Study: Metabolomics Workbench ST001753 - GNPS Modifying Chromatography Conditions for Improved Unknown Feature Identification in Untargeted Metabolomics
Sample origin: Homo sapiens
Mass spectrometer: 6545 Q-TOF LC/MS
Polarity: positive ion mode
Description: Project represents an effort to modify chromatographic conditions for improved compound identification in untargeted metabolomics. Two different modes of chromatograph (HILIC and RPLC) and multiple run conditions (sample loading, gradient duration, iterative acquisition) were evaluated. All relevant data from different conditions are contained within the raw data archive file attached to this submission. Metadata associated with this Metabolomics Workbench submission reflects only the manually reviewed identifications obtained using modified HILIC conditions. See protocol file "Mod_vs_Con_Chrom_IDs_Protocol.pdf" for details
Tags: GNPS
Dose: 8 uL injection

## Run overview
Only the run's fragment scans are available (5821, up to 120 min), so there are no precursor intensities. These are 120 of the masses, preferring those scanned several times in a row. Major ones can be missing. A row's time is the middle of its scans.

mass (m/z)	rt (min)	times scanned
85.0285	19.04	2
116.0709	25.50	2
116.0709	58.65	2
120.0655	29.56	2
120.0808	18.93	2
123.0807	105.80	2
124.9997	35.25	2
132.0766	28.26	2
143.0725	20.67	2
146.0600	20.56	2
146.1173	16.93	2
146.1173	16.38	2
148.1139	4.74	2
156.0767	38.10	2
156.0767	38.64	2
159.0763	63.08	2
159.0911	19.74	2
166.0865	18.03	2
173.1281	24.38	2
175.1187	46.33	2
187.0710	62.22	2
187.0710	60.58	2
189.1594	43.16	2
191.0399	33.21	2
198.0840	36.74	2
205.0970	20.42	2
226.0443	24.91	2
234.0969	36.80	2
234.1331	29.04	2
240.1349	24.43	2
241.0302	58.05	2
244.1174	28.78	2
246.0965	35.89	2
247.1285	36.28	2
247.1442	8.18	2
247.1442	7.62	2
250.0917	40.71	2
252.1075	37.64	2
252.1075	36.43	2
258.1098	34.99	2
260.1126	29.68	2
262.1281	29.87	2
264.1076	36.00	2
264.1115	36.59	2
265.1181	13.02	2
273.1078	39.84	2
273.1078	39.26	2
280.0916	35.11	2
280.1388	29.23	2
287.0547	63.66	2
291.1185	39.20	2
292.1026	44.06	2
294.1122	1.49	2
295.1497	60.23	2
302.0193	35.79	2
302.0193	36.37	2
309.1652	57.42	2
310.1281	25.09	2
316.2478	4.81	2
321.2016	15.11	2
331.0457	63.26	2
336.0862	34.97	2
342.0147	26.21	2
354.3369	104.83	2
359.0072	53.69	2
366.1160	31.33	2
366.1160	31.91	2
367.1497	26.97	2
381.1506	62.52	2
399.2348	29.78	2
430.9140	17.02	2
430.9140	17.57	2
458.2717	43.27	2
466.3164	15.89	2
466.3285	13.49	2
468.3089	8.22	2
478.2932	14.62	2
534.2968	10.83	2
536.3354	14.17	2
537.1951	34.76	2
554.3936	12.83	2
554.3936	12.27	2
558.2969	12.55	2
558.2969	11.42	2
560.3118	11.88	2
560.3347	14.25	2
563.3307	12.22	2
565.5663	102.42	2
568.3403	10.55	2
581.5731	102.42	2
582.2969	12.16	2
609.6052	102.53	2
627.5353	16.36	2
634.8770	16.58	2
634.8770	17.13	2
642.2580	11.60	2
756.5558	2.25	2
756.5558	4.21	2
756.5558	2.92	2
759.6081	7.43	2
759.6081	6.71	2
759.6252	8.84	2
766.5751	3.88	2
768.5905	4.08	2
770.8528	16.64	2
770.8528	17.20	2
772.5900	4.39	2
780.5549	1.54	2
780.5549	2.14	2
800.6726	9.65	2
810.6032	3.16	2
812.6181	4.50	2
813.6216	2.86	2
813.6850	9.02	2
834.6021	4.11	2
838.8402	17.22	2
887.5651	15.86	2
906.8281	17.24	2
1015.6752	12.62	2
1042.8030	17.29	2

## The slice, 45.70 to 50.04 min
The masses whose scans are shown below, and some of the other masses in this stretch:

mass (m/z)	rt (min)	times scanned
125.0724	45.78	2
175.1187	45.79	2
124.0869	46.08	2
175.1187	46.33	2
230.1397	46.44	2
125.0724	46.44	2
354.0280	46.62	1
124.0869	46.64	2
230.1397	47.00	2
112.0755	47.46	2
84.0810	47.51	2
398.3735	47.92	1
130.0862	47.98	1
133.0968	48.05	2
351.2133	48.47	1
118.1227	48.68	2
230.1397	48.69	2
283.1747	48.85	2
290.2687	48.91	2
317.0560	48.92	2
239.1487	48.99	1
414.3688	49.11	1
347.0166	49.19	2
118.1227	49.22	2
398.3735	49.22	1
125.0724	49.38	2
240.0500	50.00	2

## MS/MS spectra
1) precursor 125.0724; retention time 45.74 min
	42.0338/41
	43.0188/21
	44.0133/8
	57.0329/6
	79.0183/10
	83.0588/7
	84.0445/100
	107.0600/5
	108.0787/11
Ion formula C6H9N2O+; adduct and structure open. Estimated probability 0.91.
Assigned peaks:
- 107.0600 = C6H7N2+ (H2O lost)
- 84.0445 = C4H6NO+ (C2H3N lost)
- 79.0183 = C5H3O+ (CH6N2 lost)
- 57.0329 = C3H5O+ (C3H4N2 lost)
- 44.0133 = CH2NO+ (C5H7N lost)
- 43.0188 = C2H3O+ (C4H6N2 lost)
- 42.0338 = C2H4N+ (C4H5NO lost)

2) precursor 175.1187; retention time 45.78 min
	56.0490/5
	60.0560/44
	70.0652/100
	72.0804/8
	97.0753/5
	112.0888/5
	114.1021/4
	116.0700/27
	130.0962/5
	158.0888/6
Arginine, C6H14N4O2, [M+H]+, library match (level 2). SMILES N=C(N)NCCCC(N)C(=O)O.
Assigned peaks:
- 116.0700 = C5H10NO2+ (*CCCC(N)C(=O)O)
- 97.0753 = C5H9N2+ (CH6N2O2 lost)
- 72.0804 = C4H10N+ (C2H5N3O2 lost)
- 70.0652 = C4H8N+ (C2H7N3O2 lost)

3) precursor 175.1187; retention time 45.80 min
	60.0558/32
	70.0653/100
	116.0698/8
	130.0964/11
Neutral formula C6H14N4O2 ([M+H]+); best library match Arginine, SMILES N=C(N)NCCCC(N)C(=O)O.
Assigned peaks:
- 130.0964 = C5H12N3O+ (CH3NO lost)
- 116.0698 = C5H10NO2+ (*CCCC(N)C(=O)O)
- 70.0653 = C4H8N+ (C2H7N3O2 lost)

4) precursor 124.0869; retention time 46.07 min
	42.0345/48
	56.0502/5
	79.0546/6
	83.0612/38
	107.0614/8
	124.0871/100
Ion formula C6H10N3+; adduct and structure open. Estimated probability 1.00.
Assigned peaks:
- 124.0871 = C6H10N3+ (precursor)
- 83.0612 = C4H7N2+ (C2H3N lost)
- 56.0502 = C3H6N+ (C3H4N2 lost)
- 42.0345 = C2H4N+ (C4H6N2 lost)

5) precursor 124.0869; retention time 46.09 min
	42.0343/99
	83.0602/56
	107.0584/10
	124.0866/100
Ion formula C6H10N3+; adduct and structure open. Estimated probability 1.00.
Assigned peaks:
- 124.0866 = C6H10N3+ (precursor)
- 83.0602 = C4H7N2+ (C2H3N lost)
- 42.0343 = C2H4N+ (C4H6N2 lost)

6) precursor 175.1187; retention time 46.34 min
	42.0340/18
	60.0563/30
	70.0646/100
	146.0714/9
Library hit: Arginine; C6H14N4O2; [M+H]+; NC(=N)NCCCC(N)C(=O)O. Isomers are not excluded.
Assigned peaks:
- 70.0646 = C4H8N+ (C2H7N3O2 lost)

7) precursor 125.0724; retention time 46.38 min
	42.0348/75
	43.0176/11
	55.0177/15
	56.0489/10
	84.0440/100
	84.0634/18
Ion formula C6H9N2O+; adduct and structure open. Estimated probability 0.91.
Assigned peaks:
- 84.0440 = C4H6NO+ (C2H3N lost)
- 56.0489 = C3H6N+ (C3H3NO lost)
- 55.0177 = C3H3O+ (C3H6N2 lost)
- 43.0176 = C2H3O+ (C4H6N2 lost)
- 42.0348 = C2H4N+ (C4H5NO lost)

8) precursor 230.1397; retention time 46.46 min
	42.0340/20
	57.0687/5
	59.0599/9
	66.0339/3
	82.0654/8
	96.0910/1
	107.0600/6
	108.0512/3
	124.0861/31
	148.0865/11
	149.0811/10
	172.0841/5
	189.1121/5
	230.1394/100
Ion formula C12H16N5+; adduct and structure open. Estimated probability 0.94. Likely class: Diazines.
Assigned peaks:
- 230.1394 = C12H16N5+ (precursor)
- 189.1121 = C10H13N4+ (C2H3N lost)
- 149.0811 = C7H9N4+ (C5H7N lost)
- 148.0865 = C8H10N3+ (C4H6N2 lost)
- 124.0861 = C6H10N3+ (C6H6N2 lost)
- 107.0600 = C6H7N2+ (C6H9N3 lost)
- 82.0654 = C5H8N+ (C7H8N4 lost)
- 66.0339 = C4H4N+ (C8H12N4 lost)
- 59.0599 = C2H7N2+ (C10H9N3 lost)
- 42.0340 = C2H4N+ (C10H12N4 lost)

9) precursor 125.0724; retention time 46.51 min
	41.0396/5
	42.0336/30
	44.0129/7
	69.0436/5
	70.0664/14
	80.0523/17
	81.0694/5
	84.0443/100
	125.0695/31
Ion formula C6H9N2O+; adduct and structure open. Estimated probability 0.91.
Assigned peaks:
- 125.0695 = C6H9N2O+ (precursor)
- 84.0443 = C4H6NO+ (C2H3N lost)
- 69.0436 = C3H5N2+ (C3H4O lost)
- 44.0129 = CH2NO+ (C5H7N lost)
- 42.0336 = C2H4N+ (C4H5NO lost)
- 41.0396 = C3H5+ (C3H4N2O lost)

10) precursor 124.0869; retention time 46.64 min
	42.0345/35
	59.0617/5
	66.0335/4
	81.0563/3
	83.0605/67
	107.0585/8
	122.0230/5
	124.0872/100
Ion formula C6H10N3+; adduct and structure open. Estimated probability 1.00.
Assigned peaks:
- 124.0872 = C6H10N3+ (precursor)
- 83.0605 = C4H7N2+ (C2H3N lost)
- 66.0335 = C4H4N+ (C2H6N2 lost)
- 42.0345 = C2H4N+ (C4H6N2 lost)

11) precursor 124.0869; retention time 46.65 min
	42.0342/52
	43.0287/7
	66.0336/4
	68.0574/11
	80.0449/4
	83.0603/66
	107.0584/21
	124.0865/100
Ion formula C6H10N3+; adduct and structure open. Estimated probability 1.00.
Assigned peaks:
- 124.0865 = C6H10N3+ (precursor)
- 83.0603 = C4H7N2+ (C2H3N lost)
- 66.0336 = C4H4N+ (C2H6N2 lost)
- 42.0342 = C2H4N+ (C4H6N2 lost)

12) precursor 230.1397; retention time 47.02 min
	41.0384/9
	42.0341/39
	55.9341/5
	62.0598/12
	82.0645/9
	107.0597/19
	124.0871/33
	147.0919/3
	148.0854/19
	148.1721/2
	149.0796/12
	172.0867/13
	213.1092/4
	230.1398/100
Ion formula C12H16N5+; adduct and structure open. Estimated probability 0.94.
Assigned peaks:
- 230.1398 = C12H16N5+ (precursor)
- 172.0867 = C10H10N3+ (C2H6N2 lost)
- 147.0919 = C9H11N2+ (C3H5N3 lost)
- 124.0871 = C6H10N3+ (C6H6N2 lost)
- 107.0597 = C6H7N2+ (C6H9N3 lost)
- 82.0645 = C5H8N+ (C7H8N4 lost)
- 42.0341 = C2H4N+ (C10H12N4 lost)
- 41.0384 = C3H5+ (C9H11N5 lost)

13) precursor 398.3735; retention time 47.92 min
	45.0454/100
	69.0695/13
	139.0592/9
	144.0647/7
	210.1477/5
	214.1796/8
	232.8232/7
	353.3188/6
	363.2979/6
Candidate ion formulas, none certain: C23H48N3O2+ 0.37. Fragments with one fitting formula: 144.0647 C6H10NO3+, 69.0695 C5H9+.

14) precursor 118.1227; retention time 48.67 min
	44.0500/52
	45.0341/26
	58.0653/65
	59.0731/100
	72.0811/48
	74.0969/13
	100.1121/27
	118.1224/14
[M+H]+ of C6H15NO, probably N,N-Diethylethanolamine, CCN(CC)CCO. Estimated probability 0.80.
Ranked candidates for C6H15NO [M+H]+:
- 80% N,N-Diethylethanolamine, CCN(CC)CCO
- 20% none of these
Assigned peaks:
- 118.1224 = C6H16NO+ (precursor)
- 100.1121 = C6H14N+ (H2O lost)
- 74.0969 = C4H12N+ (C2H4O lost)
- 72.0811 = C4H10N+ (C2H6O lost)
- 58.0653 = C3H8N+ (C3H8O lost)
- 45.0341 = C2H5O+ (C4H11N lost)
- 44.0500 = C2H6N+ (C4H10O lost)

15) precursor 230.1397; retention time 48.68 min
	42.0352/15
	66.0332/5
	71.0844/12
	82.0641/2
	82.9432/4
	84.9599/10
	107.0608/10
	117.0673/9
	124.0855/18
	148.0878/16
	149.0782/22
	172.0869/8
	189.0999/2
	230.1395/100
Ion formula C12H16N5+; adduct and structure open. This scan alone may not settle the call.

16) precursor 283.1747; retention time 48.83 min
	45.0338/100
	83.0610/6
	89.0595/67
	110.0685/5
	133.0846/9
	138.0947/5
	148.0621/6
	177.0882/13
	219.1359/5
[M+H]+ of C12H26O7; best candidate, uncertain: Hexaethylene glycol, OCCOCCOCCOCCOCCOCCO. This scan alone may not settle the call. Estimated probability 0.66.
Ranked candidates for C12H26O7 [M+H]+:
- 66% Hexaethylene glycol, OCCOCCOCCOCCOCCOCCO
- 34% none of these
Assigned peaks:
- 89.0595 = C4H9O2+ (C8H18O5 lost)
- 45.0338 = C2H5O+

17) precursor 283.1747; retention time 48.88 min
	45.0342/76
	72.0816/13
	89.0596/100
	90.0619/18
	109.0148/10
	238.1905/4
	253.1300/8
[M+H]+ of C12H26O7; best candidate, uncertain: Hexaethylene glycol, OCCOCCOCCOCCOCCOCCO. Estimated probability 0.61.
Ranked candidates for C12H26O7 [M+H]+:
- 61% Hexaethylene glycol, OCCOCCOCCOCCOCCOCCO
- 39% none of these
Assigned peaks:
- 89.0596 = C4H9O2+ (C8H18O5 lost)
- 45.0342 = C2H5O+

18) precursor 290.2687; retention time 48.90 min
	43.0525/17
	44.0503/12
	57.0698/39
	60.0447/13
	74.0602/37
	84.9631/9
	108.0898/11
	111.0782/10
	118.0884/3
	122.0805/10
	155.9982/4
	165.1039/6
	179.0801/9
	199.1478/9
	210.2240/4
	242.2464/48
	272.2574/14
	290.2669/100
Ion C16H36NO3+, likely [M+H]+ of C16H35NO3; structure open. Estimated probability 0.84.
Ranked candidates:
- 7% hydroxyhexadecanoate, CCCCCCCCCCCCCCC(O)C(=O)O as [M+NH4]+
- 3% N,N-bis(2-hydroxyethyl)dodecan-1-amine oxide, CCCCCCCCCCCC[N+]([O-])(CCO)CCO as [M+H]+
- 90% none of these
Assigned peaks:
- 290.2669 = C16H36NO3+ (precursor)
- 272.2574 = C16H34NO2+ (H2O lost)
- 242.2464 = C15H32NO+ (CH4O2 lost)
- 122.0805 = C4H12NO3+ (C12H24 lost)
- 74.0602 = C3H8NO+
- 60.0447 = C2H6NO+
- 57.0698 = C4H9+
- 44.0503 = C2H6N+

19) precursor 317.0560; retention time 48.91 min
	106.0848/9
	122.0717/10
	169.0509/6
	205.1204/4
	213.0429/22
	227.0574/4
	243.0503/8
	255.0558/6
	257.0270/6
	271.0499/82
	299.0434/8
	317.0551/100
Tentative composition C13H12F3N2O2S+. This scan alone may not settle the call. Estimated probability 0.70.
Ranked candidates for C13H11F3N2O2S [M+H]+:
- 26% CC(C(=O)O)c1ccc(Nc2nc(C(F)(F)F)cs2)cc1
- 74% none of these
Assigned peaks:
- 317.0551 = C13H12F3N2O2S+ (precursor)
- 271.0499 = C12H10F3N2S+ (CH2O2 lost)
- 122.0717 = C8H10O+•

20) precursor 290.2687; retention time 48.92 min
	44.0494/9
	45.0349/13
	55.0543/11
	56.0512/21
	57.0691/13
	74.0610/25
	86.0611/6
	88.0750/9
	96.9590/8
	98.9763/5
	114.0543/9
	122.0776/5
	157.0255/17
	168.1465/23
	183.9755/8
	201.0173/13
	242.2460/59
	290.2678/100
Tentative composition C16H36NO3+. Estimated probability 0.86.
Assigned peaks:
- 290.2678 = C16H36NO3+ (precursor)
- 242.2460 = C15H32NO+ (CH4O2 lost)
- 88.0750 = C4H10NO+
- 74.0610 = C3H8NO+
- 57.0691 = C4H9+
- 55.0543 = C4H7+
- 44.0494 = C2H6N+

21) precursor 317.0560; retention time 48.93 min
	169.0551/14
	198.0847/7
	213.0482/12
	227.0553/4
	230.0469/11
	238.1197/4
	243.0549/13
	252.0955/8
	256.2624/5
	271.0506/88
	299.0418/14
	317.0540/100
Tentative composition C13H12F3N2O2S+. Estimated probability 0.72.
Ranked candidates for C13H11F3N2O2S [M+H]+:
- 22% CC(C(=O)O)c1ccc(Nc2nc(C(F)(F)F)cs2)cc1
- 78% none of these
Assigned peaks:
- 317.0540 = C13H12F3N2O2S+ (precursor)
- 271.0506 = C12H10F3N2S+ (CH2O2 lost)
- 169.0551 = C8H11NOS+•

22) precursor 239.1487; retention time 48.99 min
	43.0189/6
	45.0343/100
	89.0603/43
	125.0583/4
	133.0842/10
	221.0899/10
[M+H]+ of C10H22O6; best candidate, uncertain: pentaethylene glycol, OCCOCCOCCOCCOCCO. This scan alone may not settle the call. Estimated probability 0.68.
Ranked candidates for C10H22O6 [M+H]+:
- 68% pentaethylene glycol, OCCOCCOCCOCCOCCO
- 32% none of these
Assigned peaks:
- 89.0603 = C4H9O2+ (C6H14O4 lost)
- 45.0343 = C2H5O+ (C8H18O5 lost)

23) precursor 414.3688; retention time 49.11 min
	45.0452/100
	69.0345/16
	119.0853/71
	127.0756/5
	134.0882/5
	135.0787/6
Candidate ion formulas, none certain: C23H48N3O3+ 0.58. Top candidate: [M+H]+ of C23H47N3O3. Assuming C23H48N3O3+: peaks explained: 127.0756 C7H11O2+, 119.0853 C9H11+, 69.0345 C4H5O+.

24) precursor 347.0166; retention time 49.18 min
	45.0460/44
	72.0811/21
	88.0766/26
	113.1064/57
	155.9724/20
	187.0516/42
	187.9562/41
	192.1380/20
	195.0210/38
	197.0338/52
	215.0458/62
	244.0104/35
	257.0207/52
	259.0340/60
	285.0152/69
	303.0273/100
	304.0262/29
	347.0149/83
Mass differences fit CO2 to 303.0273. Fragments with one fitting formula: 113.1064 C6H13N2+, 88.0766 C4H10NO+, 72.0811 C4H10N+.

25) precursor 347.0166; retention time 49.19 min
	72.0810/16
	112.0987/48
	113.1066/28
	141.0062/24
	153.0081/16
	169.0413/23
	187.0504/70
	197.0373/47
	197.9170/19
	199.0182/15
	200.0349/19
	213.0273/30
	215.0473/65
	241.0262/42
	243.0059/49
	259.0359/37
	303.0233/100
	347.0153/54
Fragments with one fitting formula: 113.1066 C6H13N2+, 72.0810 C4H10N+.

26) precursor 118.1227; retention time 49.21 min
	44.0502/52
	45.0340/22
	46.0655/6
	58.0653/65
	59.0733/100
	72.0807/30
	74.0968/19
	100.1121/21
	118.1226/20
[M+H]+ of C6H15NO, probably N,N-Diethylethanolamine, CCN(CC)CCO. Estimated probability 0.80.
Ranked candidates for C6H15NO [M+H]+:
- 80% N,N-Diethylethanolamine, CCN(CC)CCO
- 20% none of these
Assigned peaks:
- 118.1226 = C6H16NO+ (precursor)
- 100.1121 = C6H14N+ (H2O lost)
- 74.0968 = C4H12N+ (C2H4O lost)
- 72.0807 = C4H10N+ (C2H6O lost)
- 58.0653 = C3H8N+ (C3H8O lost)
- 46.0655 = C2H8N+ (C4H8O lost)
- 45.0340 = C2H5O+ (C4H11N lost)
- 44.0502 = C2H6N+ (C4H10O lost)

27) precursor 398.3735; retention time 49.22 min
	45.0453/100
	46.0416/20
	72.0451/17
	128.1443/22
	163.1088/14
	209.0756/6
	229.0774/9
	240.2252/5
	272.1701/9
Candidate ion formulas, none certain: C23H48N3O2+ 0.35. Fragments with one fitting formula: 128.1443 C8H18N+, 72.0451 C3H6NO+.

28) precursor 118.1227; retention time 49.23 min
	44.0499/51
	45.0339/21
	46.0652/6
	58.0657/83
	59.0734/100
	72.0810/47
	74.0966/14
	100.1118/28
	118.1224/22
[M+H]+ of C6H15NO, probably N,N-Diethylethanolamine, CCN(CC)CCO. Estimated probability 0.80. Likely class: Organonitrogen compounds.
Ranked candidates for C6H15NO [M+H]+:
- 80% N,N-Diethylethanolamine, CCN(CC)CCO
- 20% none of these
Assigned peaks:
- 118.1224 = C6H16NO+ (precursor)
- 100.1118 = C6H14N+ (H2O lost)
- 74.0966 = C4H12N+ (C2H4O lost)
- 72.0810 = C4H10N+ (C2H6O lost)
- 58.0657 = C3H8N+ (C3H8O lost)
- 46.0652 = C2H8N+ (C4H8O lost)
- 45.0339 = C2H5O+ (C4H11N lost)
- 44.0499 = C2H6N+ (C4H10O lost)

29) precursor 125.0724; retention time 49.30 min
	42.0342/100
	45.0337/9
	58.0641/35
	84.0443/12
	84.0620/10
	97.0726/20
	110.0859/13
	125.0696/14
Fragments with one fitting formula: 84.0443 C4H6NO+, 45.0337 C2H5O+, 42.0342 C2H4N+.

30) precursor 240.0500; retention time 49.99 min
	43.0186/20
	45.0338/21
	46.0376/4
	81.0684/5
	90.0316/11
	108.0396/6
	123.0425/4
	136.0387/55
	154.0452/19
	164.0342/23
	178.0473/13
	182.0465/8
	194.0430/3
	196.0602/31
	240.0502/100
Ion C10H10NO6+, likely [M+H]+ of C10H9NO6; structure open. Estimated probability 0.94.
Assigned peaks:
- 240.0502 = C10H10NO6+ (precursor)
- 196.0602 = C9H10NO4+ (CO2 lost)
- 164.0342 = C8H6NO3+ (C2H4O3 lost)
- 136.0387 = C7H6NO2+ (C3H4O4 lost)
- 45.0338 = C2H5O+ (C8H5NO5 lost)
- 43.0186 = C2H3O+ (C8H7NO5 lost)

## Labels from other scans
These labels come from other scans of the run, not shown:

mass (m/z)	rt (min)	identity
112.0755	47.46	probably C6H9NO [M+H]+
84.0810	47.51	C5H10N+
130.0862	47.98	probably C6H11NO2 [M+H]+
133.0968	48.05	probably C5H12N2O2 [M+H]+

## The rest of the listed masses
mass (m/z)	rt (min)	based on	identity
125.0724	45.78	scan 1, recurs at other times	C6H9N2O+ (perhaps background, or a peak's tail)
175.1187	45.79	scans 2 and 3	putatively Arginine, C6H14N4O2 [M+H]+
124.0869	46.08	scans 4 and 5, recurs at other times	C6H10N3+ (perhaps background, or a peak's tail)
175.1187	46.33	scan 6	putatively Arginine, C6H14N4O2 [M+H]+
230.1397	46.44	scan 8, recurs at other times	C12H16N5+ (perhaps background, or a peak's tail)
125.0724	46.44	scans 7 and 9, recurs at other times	C6H9N2O+ (perhaps background, or a peak's tail)
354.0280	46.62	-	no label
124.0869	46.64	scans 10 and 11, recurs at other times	C6H10N3+ (perhaps background, or a peak's tail)
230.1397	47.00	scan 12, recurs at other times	C12H16N5+ (perhaps background, or a peak's tail)
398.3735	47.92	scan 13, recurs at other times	no label (perhaps background, or a peak's tail)
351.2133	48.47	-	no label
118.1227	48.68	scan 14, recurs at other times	likely N,N-Diethylethanolamine, C6H15NO [M+H]+, usually a lab contaminant (perhaps background, or a peak's tail)
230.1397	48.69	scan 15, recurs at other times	probably C12H16N5+ (perhaps background, or a peak's tail)
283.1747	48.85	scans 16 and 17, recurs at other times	tentatively Hexaethylene glycol, C12H26O7 [M+H]+, usually a lab contaminant (perhaps background, or a peak's tail)
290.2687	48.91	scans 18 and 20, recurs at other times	probably C16H35NO3 [M+H]+ (perhaps background, or a peak's tail)
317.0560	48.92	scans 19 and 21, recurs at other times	tentatively C13H12F3N2O2S+ (perhaps background, or a peak's tail)
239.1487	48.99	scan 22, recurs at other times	tentatively pentaethylene glycol, C10H22O6 [M+H]+, usually a lab contaminant (perhaps background, or a peak's tail)
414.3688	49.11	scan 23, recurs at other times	no label (perhaps background, or a peak's tail)
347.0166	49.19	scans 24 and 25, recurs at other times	no label (perhaps background, or a peak's tail)
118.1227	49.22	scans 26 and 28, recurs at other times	likely N,N-Diethylethanolamine, C6H15NO [M+H]+, usually a lab contaminant (perhaps background, or a peak's tail)
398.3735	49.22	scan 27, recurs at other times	no label (perhaps background, or a peak's tail)
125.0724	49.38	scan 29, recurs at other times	no label (perhaps background, or a peak's tail)
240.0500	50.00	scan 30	probably C10H9NO6 [M+H]+